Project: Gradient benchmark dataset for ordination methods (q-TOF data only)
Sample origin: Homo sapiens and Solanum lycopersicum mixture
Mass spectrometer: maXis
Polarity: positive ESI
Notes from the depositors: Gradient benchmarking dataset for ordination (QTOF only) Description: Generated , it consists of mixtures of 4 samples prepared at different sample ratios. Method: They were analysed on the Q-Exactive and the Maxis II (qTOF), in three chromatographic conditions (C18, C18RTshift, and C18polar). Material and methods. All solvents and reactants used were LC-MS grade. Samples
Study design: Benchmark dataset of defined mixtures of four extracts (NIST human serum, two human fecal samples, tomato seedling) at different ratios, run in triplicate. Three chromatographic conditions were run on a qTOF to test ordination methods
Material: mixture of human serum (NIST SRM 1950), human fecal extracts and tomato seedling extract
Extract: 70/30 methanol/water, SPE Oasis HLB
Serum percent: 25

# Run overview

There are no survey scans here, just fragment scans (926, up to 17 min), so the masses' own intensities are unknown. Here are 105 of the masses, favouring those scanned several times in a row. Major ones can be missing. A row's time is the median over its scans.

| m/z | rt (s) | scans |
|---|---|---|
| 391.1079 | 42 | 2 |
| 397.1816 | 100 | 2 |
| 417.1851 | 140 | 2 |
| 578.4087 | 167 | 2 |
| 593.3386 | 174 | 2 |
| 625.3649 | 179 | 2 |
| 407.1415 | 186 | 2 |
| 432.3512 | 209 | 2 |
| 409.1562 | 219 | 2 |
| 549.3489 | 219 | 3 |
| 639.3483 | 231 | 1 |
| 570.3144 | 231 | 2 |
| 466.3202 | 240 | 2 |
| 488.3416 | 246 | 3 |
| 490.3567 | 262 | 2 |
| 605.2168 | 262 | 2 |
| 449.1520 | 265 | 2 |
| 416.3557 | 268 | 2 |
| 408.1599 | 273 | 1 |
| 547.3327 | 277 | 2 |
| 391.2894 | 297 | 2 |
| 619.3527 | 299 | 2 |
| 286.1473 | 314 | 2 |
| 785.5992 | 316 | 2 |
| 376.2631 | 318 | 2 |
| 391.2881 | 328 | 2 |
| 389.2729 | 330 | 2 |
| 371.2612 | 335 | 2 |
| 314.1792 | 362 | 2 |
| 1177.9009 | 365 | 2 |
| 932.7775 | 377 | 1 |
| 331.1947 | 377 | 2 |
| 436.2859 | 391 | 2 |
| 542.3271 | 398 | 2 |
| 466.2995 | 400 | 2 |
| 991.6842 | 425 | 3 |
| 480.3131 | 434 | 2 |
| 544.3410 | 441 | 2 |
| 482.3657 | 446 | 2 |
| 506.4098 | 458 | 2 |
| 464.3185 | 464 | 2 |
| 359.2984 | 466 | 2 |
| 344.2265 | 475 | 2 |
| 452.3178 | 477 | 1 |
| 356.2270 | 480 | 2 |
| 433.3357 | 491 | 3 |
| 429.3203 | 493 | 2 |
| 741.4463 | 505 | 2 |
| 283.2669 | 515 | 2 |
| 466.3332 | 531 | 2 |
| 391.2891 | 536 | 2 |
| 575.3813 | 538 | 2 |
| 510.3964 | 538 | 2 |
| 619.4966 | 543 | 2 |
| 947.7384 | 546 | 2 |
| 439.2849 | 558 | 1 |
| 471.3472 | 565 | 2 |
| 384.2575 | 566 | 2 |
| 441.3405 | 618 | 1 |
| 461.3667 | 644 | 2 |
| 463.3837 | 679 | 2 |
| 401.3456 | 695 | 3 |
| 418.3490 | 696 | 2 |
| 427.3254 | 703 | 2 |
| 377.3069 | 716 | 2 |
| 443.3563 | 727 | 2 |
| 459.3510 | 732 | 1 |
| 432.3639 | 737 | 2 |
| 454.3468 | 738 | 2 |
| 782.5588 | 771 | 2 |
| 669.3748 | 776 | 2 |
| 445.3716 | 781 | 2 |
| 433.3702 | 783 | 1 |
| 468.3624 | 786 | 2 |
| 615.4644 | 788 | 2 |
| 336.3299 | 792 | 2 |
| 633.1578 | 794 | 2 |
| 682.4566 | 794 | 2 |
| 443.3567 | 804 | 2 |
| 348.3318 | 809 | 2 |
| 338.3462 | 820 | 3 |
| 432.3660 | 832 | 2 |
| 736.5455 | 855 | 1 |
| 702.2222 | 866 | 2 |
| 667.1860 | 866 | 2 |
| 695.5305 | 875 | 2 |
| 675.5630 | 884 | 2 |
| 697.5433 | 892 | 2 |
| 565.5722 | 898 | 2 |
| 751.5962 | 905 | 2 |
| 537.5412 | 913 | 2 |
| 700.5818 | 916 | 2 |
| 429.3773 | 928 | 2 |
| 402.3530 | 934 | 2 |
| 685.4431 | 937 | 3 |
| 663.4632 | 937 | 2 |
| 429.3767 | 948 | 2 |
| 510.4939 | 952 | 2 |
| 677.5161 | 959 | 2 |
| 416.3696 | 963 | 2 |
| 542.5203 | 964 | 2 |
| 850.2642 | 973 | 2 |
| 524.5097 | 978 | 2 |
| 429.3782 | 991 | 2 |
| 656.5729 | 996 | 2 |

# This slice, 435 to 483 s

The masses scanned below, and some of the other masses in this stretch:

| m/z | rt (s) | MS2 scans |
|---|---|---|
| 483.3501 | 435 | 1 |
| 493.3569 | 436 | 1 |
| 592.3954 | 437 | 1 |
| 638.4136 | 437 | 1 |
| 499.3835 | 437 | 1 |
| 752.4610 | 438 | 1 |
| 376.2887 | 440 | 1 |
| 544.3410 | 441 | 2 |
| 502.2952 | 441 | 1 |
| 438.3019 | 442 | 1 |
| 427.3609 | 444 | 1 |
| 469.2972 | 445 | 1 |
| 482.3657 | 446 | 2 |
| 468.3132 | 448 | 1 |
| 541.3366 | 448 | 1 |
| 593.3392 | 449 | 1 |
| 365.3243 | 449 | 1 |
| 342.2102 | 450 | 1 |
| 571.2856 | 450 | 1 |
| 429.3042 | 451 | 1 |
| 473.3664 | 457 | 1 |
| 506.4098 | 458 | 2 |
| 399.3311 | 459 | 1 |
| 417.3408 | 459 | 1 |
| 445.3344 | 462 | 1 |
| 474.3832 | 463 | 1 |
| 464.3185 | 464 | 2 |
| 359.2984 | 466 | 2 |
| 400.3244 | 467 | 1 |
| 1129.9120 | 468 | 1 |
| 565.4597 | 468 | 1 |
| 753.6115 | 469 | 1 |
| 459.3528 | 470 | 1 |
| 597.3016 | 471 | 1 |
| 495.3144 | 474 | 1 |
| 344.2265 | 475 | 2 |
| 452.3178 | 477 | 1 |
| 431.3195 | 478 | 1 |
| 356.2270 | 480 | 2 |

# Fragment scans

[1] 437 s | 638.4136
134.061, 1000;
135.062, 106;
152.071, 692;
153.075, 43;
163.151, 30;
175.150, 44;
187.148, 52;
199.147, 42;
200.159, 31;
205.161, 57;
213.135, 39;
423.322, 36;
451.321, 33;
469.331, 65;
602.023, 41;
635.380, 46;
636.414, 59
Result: Ion formula probably C38H56NO7+. A better scan would help confirm this. (p = 0.76).
Candidates for C38H55NO7 [M+H]+, with the chance of each: CNc1ccccc1C(=O)OC1CC2(C)C(O)CC3(C)C4(C)CCC5C(C)(CO)C(O)CCC5(C)C4CC4OC43C2CC1(C)C=O: 0.11 | CNc1ccccc1C(=O)OC1CC2(C)C(O)CC3(C)C(C(=O)CC4C5(C)CCC(O)C(C)(CO)C5CCC43C)C2CC1(C)C=O: 0.09 | not listed: 0.80
Peak assignments: 134.061 C8H8NO+ | 152.071 C8H10NO2+ | 187.148 C14H19+

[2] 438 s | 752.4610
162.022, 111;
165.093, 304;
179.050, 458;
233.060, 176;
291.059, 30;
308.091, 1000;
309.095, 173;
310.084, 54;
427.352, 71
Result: C39H66N3O9S+; most likely C39H65N3O9S as [M+H]+. No structure assigned. (p = 0.82).
Peak assignments: 162.022 C5H8NO3S+ | 165.093 C10H13O2+ | 308.091 C10H18N3O6S+ | 310.084 C16H12N3O4+

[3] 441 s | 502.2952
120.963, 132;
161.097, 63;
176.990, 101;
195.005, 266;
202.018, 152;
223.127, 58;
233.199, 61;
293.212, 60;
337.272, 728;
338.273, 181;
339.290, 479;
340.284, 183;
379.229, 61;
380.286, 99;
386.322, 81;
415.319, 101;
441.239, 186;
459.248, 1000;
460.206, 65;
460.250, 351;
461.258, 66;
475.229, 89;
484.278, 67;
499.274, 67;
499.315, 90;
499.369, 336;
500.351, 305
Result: Probably LPE 18:1, C23H46NO7P, as [M+Na]+. (p = 0.75).
Peak assignments: 161.097 C11H13O+ | 293.212 C18H29O3+ | 337.272 C19H38NaO3+ | 339.290 C21H39O3+ | 340.284 C18H39NNaO3+ | 441.239 C21H39NaO6P+ loss of C2H7NO | 459.248 C21H41NaO7P+ loss of C2H5N

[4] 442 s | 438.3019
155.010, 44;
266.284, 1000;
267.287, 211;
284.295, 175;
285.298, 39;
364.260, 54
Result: Composition C21H45NO6P+; not identified further.

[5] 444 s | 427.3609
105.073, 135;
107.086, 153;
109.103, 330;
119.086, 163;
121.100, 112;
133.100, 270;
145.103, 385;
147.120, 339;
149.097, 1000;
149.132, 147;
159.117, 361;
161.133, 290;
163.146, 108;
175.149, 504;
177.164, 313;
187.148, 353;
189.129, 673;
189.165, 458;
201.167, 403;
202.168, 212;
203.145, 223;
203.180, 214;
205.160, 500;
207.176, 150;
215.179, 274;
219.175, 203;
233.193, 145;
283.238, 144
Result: C29H47O2+; most likely C29H46O2 as [M+H]+. No structure assigned. (p = 0.81).
Peak assignments: 107.086 C8H11+ | 119.086 C9H11+ | 149.097 C10H13O+ | 159.117 C12H15+ | 161.133 C12H17+ | 175.149 C13H19+ | 177.164 C13H21+ | 187.148 C14H19+ | 189.129 C13H17O+ | 189.165 C14H21+ | 203.180 C15H23+ | 205.160 C14H21O+ | 215.179 C16H23+ | 219.175 C15H23O+

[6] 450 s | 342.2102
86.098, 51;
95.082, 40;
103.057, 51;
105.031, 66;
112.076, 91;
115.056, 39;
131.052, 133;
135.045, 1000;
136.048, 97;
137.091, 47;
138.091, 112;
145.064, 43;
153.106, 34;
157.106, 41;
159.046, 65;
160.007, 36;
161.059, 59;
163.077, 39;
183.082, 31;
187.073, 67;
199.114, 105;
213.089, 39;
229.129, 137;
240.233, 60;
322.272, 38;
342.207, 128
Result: Composition C21H28NO3+; not identified further. (p = 0.94). Likely class: Benzodioxoles.
Peak assignments: 112.076 C6H10NO+ | 135.045 C8H7O2+ | 138.091 C8H12NO+ | 342.207 C21H28NO3+ (precursor)

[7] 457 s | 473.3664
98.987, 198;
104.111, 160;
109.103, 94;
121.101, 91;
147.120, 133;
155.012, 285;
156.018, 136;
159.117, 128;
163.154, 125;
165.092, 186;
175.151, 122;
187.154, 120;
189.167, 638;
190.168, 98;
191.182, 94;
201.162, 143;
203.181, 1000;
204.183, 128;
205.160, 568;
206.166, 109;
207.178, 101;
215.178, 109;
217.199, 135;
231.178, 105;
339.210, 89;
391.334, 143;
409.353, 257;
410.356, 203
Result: Composition C30H49O4+; not identified further.

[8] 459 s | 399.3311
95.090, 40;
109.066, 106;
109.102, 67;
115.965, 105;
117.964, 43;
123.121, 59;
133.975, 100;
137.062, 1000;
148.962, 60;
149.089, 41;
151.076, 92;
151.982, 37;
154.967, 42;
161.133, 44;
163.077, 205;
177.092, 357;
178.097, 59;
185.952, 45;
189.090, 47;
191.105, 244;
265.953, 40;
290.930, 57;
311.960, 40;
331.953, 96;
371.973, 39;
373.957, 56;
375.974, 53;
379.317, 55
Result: Ion formula probably C27H43O2+. This ion alone may not settle the call.

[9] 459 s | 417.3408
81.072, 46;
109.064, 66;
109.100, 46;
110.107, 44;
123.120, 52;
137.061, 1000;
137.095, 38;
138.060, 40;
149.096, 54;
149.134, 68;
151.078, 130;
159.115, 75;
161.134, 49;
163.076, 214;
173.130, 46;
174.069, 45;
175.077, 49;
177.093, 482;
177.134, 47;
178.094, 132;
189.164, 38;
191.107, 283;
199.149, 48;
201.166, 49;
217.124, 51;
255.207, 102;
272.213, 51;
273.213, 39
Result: C27H45O3+; most likely C27H44O3 as [M+H]+. No structure assigned. (p = 0.76).
Peak assignments: 137.061 C8H9O2+ | 149.096 C10H13O+ | 149.134 C11H17+ | 161.134 C12H17+ | 163.076 C10H11O2+ | 175.077 C11H11O2+ | 191.107 C12H15O2+ | 199.149 C15H19+ | 201.166 C15H21+ | 217.124 C14H17O2+

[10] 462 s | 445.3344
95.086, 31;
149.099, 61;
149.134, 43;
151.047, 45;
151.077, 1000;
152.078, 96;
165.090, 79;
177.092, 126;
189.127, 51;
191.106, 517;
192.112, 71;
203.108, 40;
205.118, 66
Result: Ion formula probably C28H45O4+. A better scan would help confirm this. (p = 0.74).
Peak assignments: 149.134 C11H17+ | 151.077 C9H11O2+ | 177.092 C11H13O2+ | 189.127 C13H17O+ | 203.108 C13H15O2+

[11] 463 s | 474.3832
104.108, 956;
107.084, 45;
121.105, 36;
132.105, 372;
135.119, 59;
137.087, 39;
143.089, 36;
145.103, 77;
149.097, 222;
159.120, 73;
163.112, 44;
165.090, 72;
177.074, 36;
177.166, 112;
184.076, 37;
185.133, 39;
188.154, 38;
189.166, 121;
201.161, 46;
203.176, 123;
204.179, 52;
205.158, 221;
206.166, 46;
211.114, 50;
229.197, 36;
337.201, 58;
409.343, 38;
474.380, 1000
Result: Ion formula probably C26H52NO6+. A better scan would help confirm this. (p = 0.75).
Peak assignments: 104.108 C5H14NO+ | 149.097 C10H13O+ | 163.112 C11H15O+ | 185.133 C14H17+ | 474.380 C26H52NO6+ (precursor)

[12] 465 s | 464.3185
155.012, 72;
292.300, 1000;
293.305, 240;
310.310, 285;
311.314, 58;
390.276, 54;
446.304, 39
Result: Probably LPE O-18:2, C23H46NO6P, as [M+H]+. A better scan would help confirm this. (p = 0.71).
Peak assignments: 292.300 C20H38N+

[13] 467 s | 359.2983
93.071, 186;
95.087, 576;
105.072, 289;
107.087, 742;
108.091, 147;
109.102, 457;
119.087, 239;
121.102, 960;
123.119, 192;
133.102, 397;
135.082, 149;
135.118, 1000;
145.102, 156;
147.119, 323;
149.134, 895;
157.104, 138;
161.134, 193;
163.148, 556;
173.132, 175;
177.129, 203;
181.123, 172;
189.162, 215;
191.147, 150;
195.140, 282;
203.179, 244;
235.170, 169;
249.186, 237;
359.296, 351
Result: Composition C24H39O2+; not identified further. (p = 0.93). Likely class: Steroids and steroid derivatives. A better scan would help confirm this.
Candidates for C24H40O3 [M+H-H2O]+, with the chance of each: Lithocholic acid, CC(CCC(=O)O)C1CCC2C3CCC4CC(O)CCC4(C)C3CCC12C: 0.39 | CC(CCC(=O)O)C1CCC2C3CCC4CCCC(O)C4(C)C3CCC12C: 0.03 | CC(CCC1CCC2C3CCC4CC(O)CCC4(C)C3CCC12C)C(=O)O: 0.03 | not listed: 0.55
Peak assignments: 93.071 C7H9+ | 107.087 C8H11+ | 109.102 C8H13+ | 121.102 C9H13+ | 133.102 C10H13+ | 135.118 C10H15+ | 145.102 C11H13+ | 149.134 C11H17+ | 161.134 C12H17+ | 163.148 C12H19+ | 181.123 C11H17O2+ | 235.170 C15H23O2+ | 249.186 C16H25O2+ | 359.296 C24H39O2+ (precursor)

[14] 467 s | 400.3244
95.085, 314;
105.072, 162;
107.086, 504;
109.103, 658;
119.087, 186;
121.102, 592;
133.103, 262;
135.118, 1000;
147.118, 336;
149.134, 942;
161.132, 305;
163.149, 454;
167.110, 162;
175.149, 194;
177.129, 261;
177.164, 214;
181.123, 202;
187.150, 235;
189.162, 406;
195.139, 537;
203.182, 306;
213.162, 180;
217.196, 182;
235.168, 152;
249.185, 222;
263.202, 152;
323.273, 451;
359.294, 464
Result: Composition C26H42NO2+; not identified further. (p = 0.95). Likely class: Steroids and steroid derivatives. A better scan would help confirm this.
Peak assignments: 95.085 C7H11+ | 107.086 C8H11+ | 119.087 C9H11+ | 121.102 C9H13+ | 135.118 C10H15+ | 147.118 C11H15+ | 149.134 C11H17+ | 161.132 C12H17+ | 163.149 C12H19+ | 175.149 C13H19+ | 177.129 C12H17O+ | 177.164 C13H21+ | 181.123 C11H17O2+ | 187.150 C14H19+ | 195.139 C12H19O2+ | 217.196 C16H25+ | 249.185 C16H25O2+ | 263.202 C17H27O2+ | 359.294 C24H39O2+ loss of C2H3N

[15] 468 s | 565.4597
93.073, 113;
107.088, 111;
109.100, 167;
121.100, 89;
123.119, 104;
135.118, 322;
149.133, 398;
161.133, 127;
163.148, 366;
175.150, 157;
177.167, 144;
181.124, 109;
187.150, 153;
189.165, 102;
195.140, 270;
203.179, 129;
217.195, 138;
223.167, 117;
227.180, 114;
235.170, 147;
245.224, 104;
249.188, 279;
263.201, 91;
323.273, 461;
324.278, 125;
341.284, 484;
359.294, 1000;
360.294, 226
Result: Low-mass fragments fit 163.148 C12H19+, 161.133 C12H17+, 149.133 C11H17+, 135.118 C10H15+. No formula scored well. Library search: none.

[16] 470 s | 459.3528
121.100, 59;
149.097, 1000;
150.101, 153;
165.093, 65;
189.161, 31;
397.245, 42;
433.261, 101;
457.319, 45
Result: Ion formula probably C29H47O4+. A better scan would help confirm this. (p = 0.76).
Peak assignments: 149.097 C10H13O+

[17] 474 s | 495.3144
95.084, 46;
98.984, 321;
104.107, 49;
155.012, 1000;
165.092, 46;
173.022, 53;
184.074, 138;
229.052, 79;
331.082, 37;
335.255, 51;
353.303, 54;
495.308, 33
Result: C24H48O8P+; most likely C24H47O8P as [M+H]+. No structure assigned. (p = 0.90). Likely class: Glycerophospholipids.
Peak assignments: 98.984 H4O4P+ | 155.012 C3H8O5P+ | 165.092 C10H13O2+ | 173.022 C3H10O6P+ | 495.308 C24H48O8P+ (precursor)

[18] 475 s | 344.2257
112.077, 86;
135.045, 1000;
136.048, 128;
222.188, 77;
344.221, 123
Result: Tentative formulas, best first: C21H30NO3+, score 0.66. Top candidate: [M+H]+ of C21H29NO3. If C21H30NO3+: peaks explained: 135.045 C8H7O2+, 112.077 C6H10NO+. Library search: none.

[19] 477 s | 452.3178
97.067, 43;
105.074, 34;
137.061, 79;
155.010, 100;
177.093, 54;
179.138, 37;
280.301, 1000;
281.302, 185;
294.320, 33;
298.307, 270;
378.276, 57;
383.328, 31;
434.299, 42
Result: Ion formula probably C22H47NO6P+. A better scan would help confirm this. (p = 0.76).
Peak assignments: 137.061 C8H9O2+ | 280.301 C19H38N+

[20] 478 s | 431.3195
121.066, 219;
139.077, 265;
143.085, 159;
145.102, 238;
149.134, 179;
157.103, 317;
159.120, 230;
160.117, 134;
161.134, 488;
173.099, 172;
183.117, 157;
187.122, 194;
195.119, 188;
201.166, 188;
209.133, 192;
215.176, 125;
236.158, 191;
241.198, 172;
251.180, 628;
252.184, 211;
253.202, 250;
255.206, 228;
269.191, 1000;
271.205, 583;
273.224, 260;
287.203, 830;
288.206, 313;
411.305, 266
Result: Composition C27H43O4+; not identified further. A better scan would help confirm this.

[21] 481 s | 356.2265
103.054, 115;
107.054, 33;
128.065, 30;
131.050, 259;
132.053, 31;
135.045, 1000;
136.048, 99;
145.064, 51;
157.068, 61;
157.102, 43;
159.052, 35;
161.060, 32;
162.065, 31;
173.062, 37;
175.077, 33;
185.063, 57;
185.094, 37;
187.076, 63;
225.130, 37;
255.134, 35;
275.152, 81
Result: Composition C22H30NO3+; not identified further. (p = 1.00). Likely class: Benzodioxoles.
Peak assignments: 103.054 C8H7+ | 131.050 C9H7O+ | 135.045 C8H7O2+ | 157.102 C12H13+ | 187.076 C12H11O2+

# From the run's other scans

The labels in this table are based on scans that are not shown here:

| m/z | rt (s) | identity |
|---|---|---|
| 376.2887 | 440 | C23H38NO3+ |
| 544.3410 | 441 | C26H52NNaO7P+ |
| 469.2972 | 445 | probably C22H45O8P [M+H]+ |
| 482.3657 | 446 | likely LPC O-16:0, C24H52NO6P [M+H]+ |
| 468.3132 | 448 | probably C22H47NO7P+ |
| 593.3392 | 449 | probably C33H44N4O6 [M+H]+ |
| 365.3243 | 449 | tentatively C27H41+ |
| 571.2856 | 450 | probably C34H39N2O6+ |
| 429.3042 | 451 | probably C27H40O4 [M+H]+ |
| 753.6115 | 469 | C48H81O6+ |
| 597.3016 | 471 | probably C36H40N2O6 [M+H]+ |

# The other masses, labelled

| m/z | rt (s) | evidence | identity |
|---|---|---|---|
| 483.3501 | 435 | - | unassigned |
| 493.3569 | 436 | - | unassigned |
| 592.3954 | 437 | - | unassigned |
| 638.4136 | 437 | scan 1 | tentatively C38H56NO7+ |
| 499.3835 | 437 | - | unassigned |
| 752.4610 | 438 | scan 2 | probably C39H65N3O9S [M+H]+ |
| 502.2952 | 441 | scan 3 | likely LPE 18:1, C23H46NO7P [M+Na]+ |
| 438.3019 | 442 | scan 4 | probably C21H45NO6P+ |
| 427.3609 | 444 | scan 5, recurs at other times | probably C29H46O2 [M+H]+ (perhaps background, or a peak's tail) |
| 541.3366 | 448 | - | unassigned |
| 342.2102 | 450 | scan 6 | C21H28NO3+ |
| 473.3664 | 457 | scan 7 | probably C30H49O4+ |
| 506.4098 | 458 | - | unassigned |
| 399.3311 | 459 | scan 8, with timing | probably [M+H-H2O]+ of the molecule that gives 417.3408 (C27H44O3) |
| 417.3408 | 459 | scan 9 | probably C27H44O3 [M+H]+ |
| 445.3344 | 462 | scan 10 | tentatively C28H45O4+ |
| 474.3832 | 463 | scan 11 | tentatively C26H52NO6+ |
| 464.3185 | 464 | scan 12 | likely LPE O-18:2, C23H46NO6P [M+H]+ |
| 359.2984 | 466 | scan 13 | probably C24H39O2+ |
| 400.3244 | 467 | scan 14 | probably C26H42NO2+ |
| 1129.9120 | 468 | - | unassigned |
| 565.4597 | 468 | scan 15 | unassigned |
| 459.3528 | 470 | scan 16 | tentatively C29H47O4+ |
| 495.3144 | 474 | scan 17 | probably C24H47O8P [M+H]+ |
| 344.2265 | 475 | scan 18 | unassigned |
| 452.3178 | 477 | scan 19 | tentatively C22H47NO6P+ |
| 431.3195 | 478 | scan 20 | probably C27H43O4+ |
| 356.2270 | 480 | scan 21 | C22H30NO3+ |

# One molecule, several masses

- At 459 s, 2 masses probably come from one molecule, C27H44O3: 417.3408 [M+H]+ and 399.3311 [M+H-H2O]+.